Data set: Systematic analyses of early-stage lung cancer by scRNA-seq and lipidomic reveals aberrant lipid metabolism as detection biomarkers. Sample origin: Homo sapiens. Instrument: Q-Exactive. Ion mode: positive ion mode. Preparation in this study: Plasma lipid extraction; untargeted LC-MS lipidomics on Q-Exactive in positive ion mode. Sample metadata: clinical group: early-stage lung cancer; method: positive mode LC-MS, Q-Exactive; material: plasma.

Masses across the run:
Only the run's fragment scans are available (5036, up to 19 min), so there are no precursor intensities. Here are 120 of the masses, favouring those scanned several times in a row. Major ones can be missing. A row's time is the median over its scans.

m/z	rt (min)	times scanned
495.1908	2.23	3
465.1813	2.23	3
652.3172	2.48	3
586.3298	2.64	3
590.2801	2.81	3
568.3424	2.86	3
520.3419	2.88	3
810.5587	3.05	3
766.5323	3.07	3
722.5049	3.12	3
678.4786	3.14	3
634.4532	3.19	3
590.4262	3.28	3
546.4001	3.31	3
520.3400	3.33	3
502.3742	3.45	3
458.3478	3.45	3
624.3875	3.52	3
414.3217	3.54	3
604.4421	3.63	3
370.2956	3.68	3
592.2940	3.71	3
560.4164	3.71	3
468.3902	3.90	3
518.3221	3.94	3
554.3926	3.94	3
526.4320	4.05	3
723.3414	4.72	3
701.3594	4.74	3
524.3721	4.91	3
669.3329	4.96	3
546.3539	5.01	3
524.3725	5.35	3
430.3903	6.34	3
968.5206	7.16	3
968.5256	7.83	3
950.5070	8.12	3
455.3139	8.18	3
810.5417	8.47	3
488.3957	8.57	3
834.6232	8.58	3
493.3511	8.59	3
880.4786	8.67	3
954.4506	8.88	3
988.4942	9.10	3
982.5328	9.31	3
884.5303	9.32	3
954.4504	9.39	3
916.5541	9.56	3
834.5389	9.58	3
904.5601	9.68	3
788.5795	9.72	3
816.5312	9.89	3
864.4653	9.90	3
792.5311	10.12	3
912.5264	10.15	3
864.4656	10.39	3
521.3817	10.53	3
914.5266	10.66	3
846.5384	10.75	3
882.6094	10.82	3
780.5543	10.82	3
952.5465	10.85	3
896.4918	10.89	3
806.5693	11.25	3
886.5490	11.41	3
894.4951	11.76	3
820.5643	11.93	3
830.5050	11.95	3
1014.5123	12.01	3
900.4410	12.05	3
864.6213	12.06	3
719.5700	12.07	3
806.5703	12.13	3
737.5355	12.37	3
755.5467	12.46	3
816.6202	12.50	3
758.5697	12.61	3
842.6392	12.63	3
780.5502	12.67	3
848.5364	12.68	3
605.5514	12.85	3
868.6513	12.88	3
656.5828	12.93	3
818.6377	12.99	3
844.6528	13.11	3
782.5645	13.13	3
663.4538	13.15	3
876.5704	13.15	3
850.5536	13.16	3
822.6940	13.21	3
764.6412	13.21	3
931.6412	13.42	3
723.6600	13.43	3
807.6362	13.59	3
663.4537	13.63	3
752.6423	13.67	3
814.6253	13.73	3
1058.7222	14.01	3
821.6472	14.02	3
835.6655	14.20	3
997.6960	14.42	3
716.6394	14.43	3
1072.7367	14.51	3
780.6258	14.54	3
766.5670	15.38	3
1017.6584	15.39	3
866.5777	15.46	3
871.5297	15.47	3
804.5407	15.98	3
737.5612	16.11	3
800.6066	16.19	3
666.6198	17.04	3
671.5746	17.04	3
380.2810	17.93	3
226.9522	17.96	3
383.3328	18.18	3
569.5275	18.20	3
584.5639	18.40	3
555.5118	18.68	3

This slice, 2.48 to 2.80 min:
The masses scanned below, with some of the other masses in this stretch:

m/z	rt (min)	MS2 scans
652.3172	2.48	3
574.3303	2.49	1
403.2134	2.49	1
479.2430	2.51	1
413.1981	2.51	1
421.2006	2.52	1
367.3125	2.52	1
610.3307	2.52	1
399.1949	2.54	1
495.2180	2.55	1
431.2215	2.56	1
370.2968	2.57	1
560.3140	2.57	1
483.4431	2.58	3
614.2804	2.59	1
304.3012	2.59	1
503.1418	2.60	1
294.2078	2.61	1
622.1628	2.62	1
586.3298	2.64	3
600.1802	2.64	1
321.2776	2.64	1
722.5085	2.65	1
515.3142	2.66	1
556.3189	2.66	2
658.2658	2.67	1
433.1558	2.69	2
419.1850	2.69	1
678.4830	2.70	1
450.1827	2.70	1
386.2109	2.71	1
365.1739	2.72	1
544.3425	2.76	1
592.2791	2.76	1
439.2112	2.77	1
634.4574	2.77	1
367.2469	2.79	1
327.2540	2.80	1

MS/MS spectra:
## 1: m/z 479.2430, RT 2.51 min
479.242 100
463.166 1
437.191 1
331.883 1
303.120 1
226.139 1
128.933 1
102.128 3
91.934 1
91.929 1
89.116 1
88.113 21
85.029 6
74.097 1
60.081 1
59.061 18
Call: Low-mass fragments fit 102.128 C6H16N+, 88.113 C5H14N+, 85.029 C4H5O2+, 59.061 C2H7N2+. Often a marker: 85.029 (the acylcarnitine marker); isomers are possible.

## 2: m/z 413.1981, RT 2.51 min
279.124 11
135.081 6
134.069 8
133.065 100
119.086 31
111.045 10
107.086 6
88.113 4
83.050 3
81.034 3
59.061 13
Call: Ion formula probably C24H29O6+. This scan alone may not settle the call.
Peak formulas, by exact mass: 107.086 = C8H11+; 111.045 = C6H7O2+; 119.086 = C9H11+; 133.065 = C9H9O+; 135.081 = C9H11O+; 279.124 = C15H19O5+ loss of C9H10O

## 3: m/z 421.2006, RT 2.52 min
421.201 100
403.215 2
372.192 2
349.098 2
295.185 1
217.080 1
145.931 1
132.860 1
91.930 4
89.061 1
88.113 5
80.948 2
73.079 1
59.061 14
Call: Low-mass fragments fit 89.061 C4H9O2+, 88.113 C5H14N+, 59.061 C2H7N2+.

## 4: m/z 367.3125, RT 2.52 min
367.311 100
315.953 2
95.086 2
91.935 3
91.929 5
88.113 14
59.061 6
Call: Low-mass fragments fit 95.086 C7H11+, 88.113 C5H14N+, 59.061 C2H7N2+.

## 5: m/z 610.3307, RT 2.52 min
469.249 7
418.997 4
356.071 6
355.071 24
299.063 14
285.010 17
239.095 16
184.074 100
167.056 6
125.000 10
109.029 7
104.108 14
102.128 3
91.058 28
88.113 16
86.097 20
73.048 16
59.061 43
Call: Low-mass fragments fit 104.108 C5H14NO+, 88.113 C5H14N+, 86.097 C5H12N+, 59.061 C2H7N2+.

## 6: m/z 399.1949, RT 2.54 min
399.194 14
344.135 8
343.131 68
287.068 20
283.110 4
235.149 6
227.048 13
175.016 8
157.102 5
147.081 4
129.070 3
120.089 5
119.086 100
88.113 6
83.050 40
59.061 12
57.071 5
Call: Low-mass fragments fit 119.086 C9H11+, 88.113 C5H14N+, 59.061 C2H7N2+, 57.071 C4H9+.

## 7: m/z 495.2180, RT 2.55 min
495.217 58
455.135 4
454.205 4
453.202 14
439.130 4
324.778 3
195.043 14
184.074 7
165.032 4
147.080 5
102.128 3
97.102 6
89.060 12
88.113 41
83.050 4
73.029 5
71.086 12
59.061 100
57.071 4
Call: Ranked ion formulas (unconfirmed): C20H35N2O12+ 0.11. Low-mass fragments fit 97.102 C7H13+, 89.060 C4H9O2+, 88.113 C5H14N+, 71.086 C5H11+, 59.061 C2H7N2+.

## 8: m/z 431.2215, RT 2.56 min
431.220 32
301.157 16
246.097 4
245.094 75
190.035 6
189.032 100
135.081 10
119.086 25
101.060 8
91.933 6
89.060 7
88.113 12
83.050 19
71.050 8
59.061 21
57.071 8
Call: Low-mass fragments fit 119.086 C9H11+, 89.060 C4H9O2+, 88.113 C5H14N+, 59.061 C2H7N2+, 57.071 C4H9+.

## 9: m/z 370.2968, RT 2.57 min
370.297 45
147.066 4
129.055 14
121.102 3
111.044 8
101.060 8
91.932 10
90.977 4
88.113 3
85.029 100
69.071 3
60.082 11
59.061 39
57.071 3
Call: Ion formula C21H40NO4+; adduct and structure open. Likely class: Fatty Acyls.
Peak formulas, by exact mass: 60.082 = C3H10N+; 85.029 = C4H5O2+; 101.060 = C5H9O2+; 111.044 = C6H7O2+; 129.055 = C6H9O3+; 147.066 = C6H11O4+; 370.297 = precursor

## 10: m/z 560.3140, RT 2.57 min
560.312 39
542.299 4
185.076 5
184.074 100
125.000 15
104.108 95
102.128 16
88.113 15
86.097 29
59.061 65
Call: Low-mass fragments fit 104.108 C5H14NO+, 102.128 C6H16N+, 88.113 C5H14N+, 86.097 C5H12N+, 59.061 C2H7N2+. Often a marker: 104.108 (choline); isomers are possible.

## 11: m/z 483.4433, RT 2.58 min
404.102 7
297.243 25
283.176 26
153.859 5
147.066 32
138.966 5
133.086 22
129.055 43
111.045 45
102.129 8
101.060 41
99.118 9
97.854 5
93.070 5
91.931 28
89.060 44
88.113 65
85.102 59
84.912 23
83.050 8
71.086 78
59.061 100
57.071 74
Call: Likely formula C30H58O4 ([M+H]+, ion C30H59O4+). Likely class: Fatty Acyls. This scan alone may not settle the call.
Candidates for C30H58O4 [M+H]+, with the chance of each: bis(10-methylundecyl) hexanedioate, CC(C)CCCCCCCCCOC(=O)CCCCC(=O)OCCCCCCCCCC(C)C 0.15; didodecyl hexanedioate, CCCCCCCCCCCCOC(=O)CCCCC(=O)OCCCCCCCCCCCC 0.14; bis(2-ethyldecyl) hexanedioate, CCCCCCCCC(CC)COC(=O)CCCCC(=O)OCC(CC)CCCCCCCC 0.04; bis(2-butyloctyl) hexanedioate, CCCCCCC(CCCC)COC(=O)CCCCC(=O)OCC(CCCC)CCCCCC 0.04; none of these 0.63
Peak formulas, by exact mass: 57.071 = C4H9+; 71.086 = C5H11+; 83.050 = C5H7O+; 85.102 = C6H13+; 93.070 = C7H9+; 99.118 = C7H15+; 101.060 = C5H9O2+; 111.045 = C6H7O2+; 129.055 = C6H9O3+; 147.066 = C6H11O4+; 297.243 = C18H33O3+ loss of C12H26O

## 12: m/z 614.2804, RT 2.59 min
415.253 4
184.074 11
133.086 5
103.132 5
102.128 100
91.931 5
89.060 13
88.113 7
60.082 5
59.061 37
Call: Low-mass fragments fit 102.128 C6H16N+, 89.060 C4H9O2+, 88.113 C5H14N+, 60.082 C3H10N+, 59.061 C2H7N2+.

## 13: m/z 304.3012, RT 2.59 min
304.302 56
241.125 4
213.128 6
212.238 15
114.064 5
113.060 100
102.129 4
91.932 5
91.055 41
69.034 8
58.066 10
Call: Ion formula C21H38N+; adduct and structure open.

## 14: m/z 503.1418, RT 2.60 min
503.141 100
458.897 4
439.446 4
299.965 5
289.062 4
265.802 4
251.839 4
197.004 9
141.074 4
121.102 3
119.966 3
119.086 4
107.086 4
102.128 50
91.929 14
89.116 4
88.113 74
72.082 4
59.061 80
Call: Low-mass fragments fit 107.086 C8H11+, 102.128 C6H16N+, 88.113 C5H14N+, 59.061 C2H7N2+.

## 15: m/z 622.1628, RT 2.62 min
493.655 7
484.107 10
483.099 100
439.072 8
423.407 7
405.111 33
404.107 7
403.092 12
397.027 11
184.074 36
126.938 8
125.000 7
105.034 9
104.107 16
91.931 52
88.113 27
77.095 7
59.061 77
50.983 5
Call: Low-mass fragments fit 104.107 C5H14NO+, 88.113 C5H14N+, 59.061 C2H7N2+. Often a marker: 104.107 (choline); isomers are possible.

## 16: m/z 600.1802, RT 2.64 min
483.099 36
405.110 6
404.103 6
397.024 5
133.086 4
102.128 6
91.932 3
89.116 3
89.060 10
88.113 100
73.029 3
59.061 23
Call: Low-mass fragments fit 102.128 C6H16N+, 89.060 C4H9O2+, 88.113 C5H14N+, 59.061 C2H7N2+.

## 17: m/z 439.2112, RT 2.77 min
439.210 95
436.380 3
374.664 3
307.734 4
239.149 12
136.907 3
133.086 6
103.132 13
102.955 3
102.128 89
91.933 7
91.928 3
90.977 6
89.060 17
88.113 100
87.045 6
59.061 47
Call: Ion formula C24H32NaO6+; adduct and structure open. Another ion of the same compound would help confirm this. Some main peaks are unassigned, so the spectrum may be mixed.

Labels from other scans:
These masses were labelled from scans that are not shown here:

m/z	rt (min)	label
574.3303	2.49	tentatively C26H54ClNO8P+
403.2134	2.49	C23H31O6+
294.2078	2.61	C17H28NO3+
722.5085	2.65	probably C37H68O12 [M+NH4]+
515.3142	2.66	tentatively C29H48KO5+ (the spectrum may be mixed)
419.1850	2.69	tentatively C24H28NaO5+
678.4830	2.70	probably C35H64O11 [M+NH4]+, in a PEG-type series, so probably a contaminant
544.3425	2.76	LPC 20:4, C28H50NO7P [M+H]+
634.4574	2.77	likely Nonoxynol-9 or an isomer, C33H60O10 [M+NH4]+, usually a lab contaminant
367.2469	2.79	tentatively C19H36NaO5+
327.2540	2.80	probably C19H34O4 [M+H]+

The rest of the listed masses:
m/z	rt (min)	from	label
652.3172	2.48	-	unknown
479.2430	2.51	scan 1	unknown
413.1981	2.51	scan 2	tentatively C24H29O6+
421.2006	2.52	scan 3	unknown
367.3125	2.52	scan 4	unknown
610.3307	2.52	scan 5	unknown
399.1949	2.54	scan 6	unknown
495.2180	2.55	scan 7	unknown
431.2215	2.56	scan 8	unknown
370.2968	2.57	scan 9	C21H40NO4+
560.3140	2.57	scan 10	unknown
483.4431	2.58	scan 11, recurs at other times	probably C30H58O4 [M+H]+ (perhaps background, or a peak's tail)
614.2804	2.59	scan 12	unknown
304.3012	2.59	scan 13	probably C21H38N+
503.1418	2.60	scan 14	unknown
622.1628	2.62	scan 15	unknown
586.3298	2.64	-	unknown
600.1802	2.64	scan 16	unknown
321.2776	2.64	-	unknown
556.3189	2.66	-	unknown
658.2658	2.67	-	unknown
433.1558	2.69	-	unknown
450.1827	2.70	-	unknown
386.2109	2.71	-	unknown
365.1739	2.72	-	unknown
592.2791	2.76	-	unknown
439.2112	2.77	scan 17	probably C24H32NaO6+ (the spectrum may be mixed)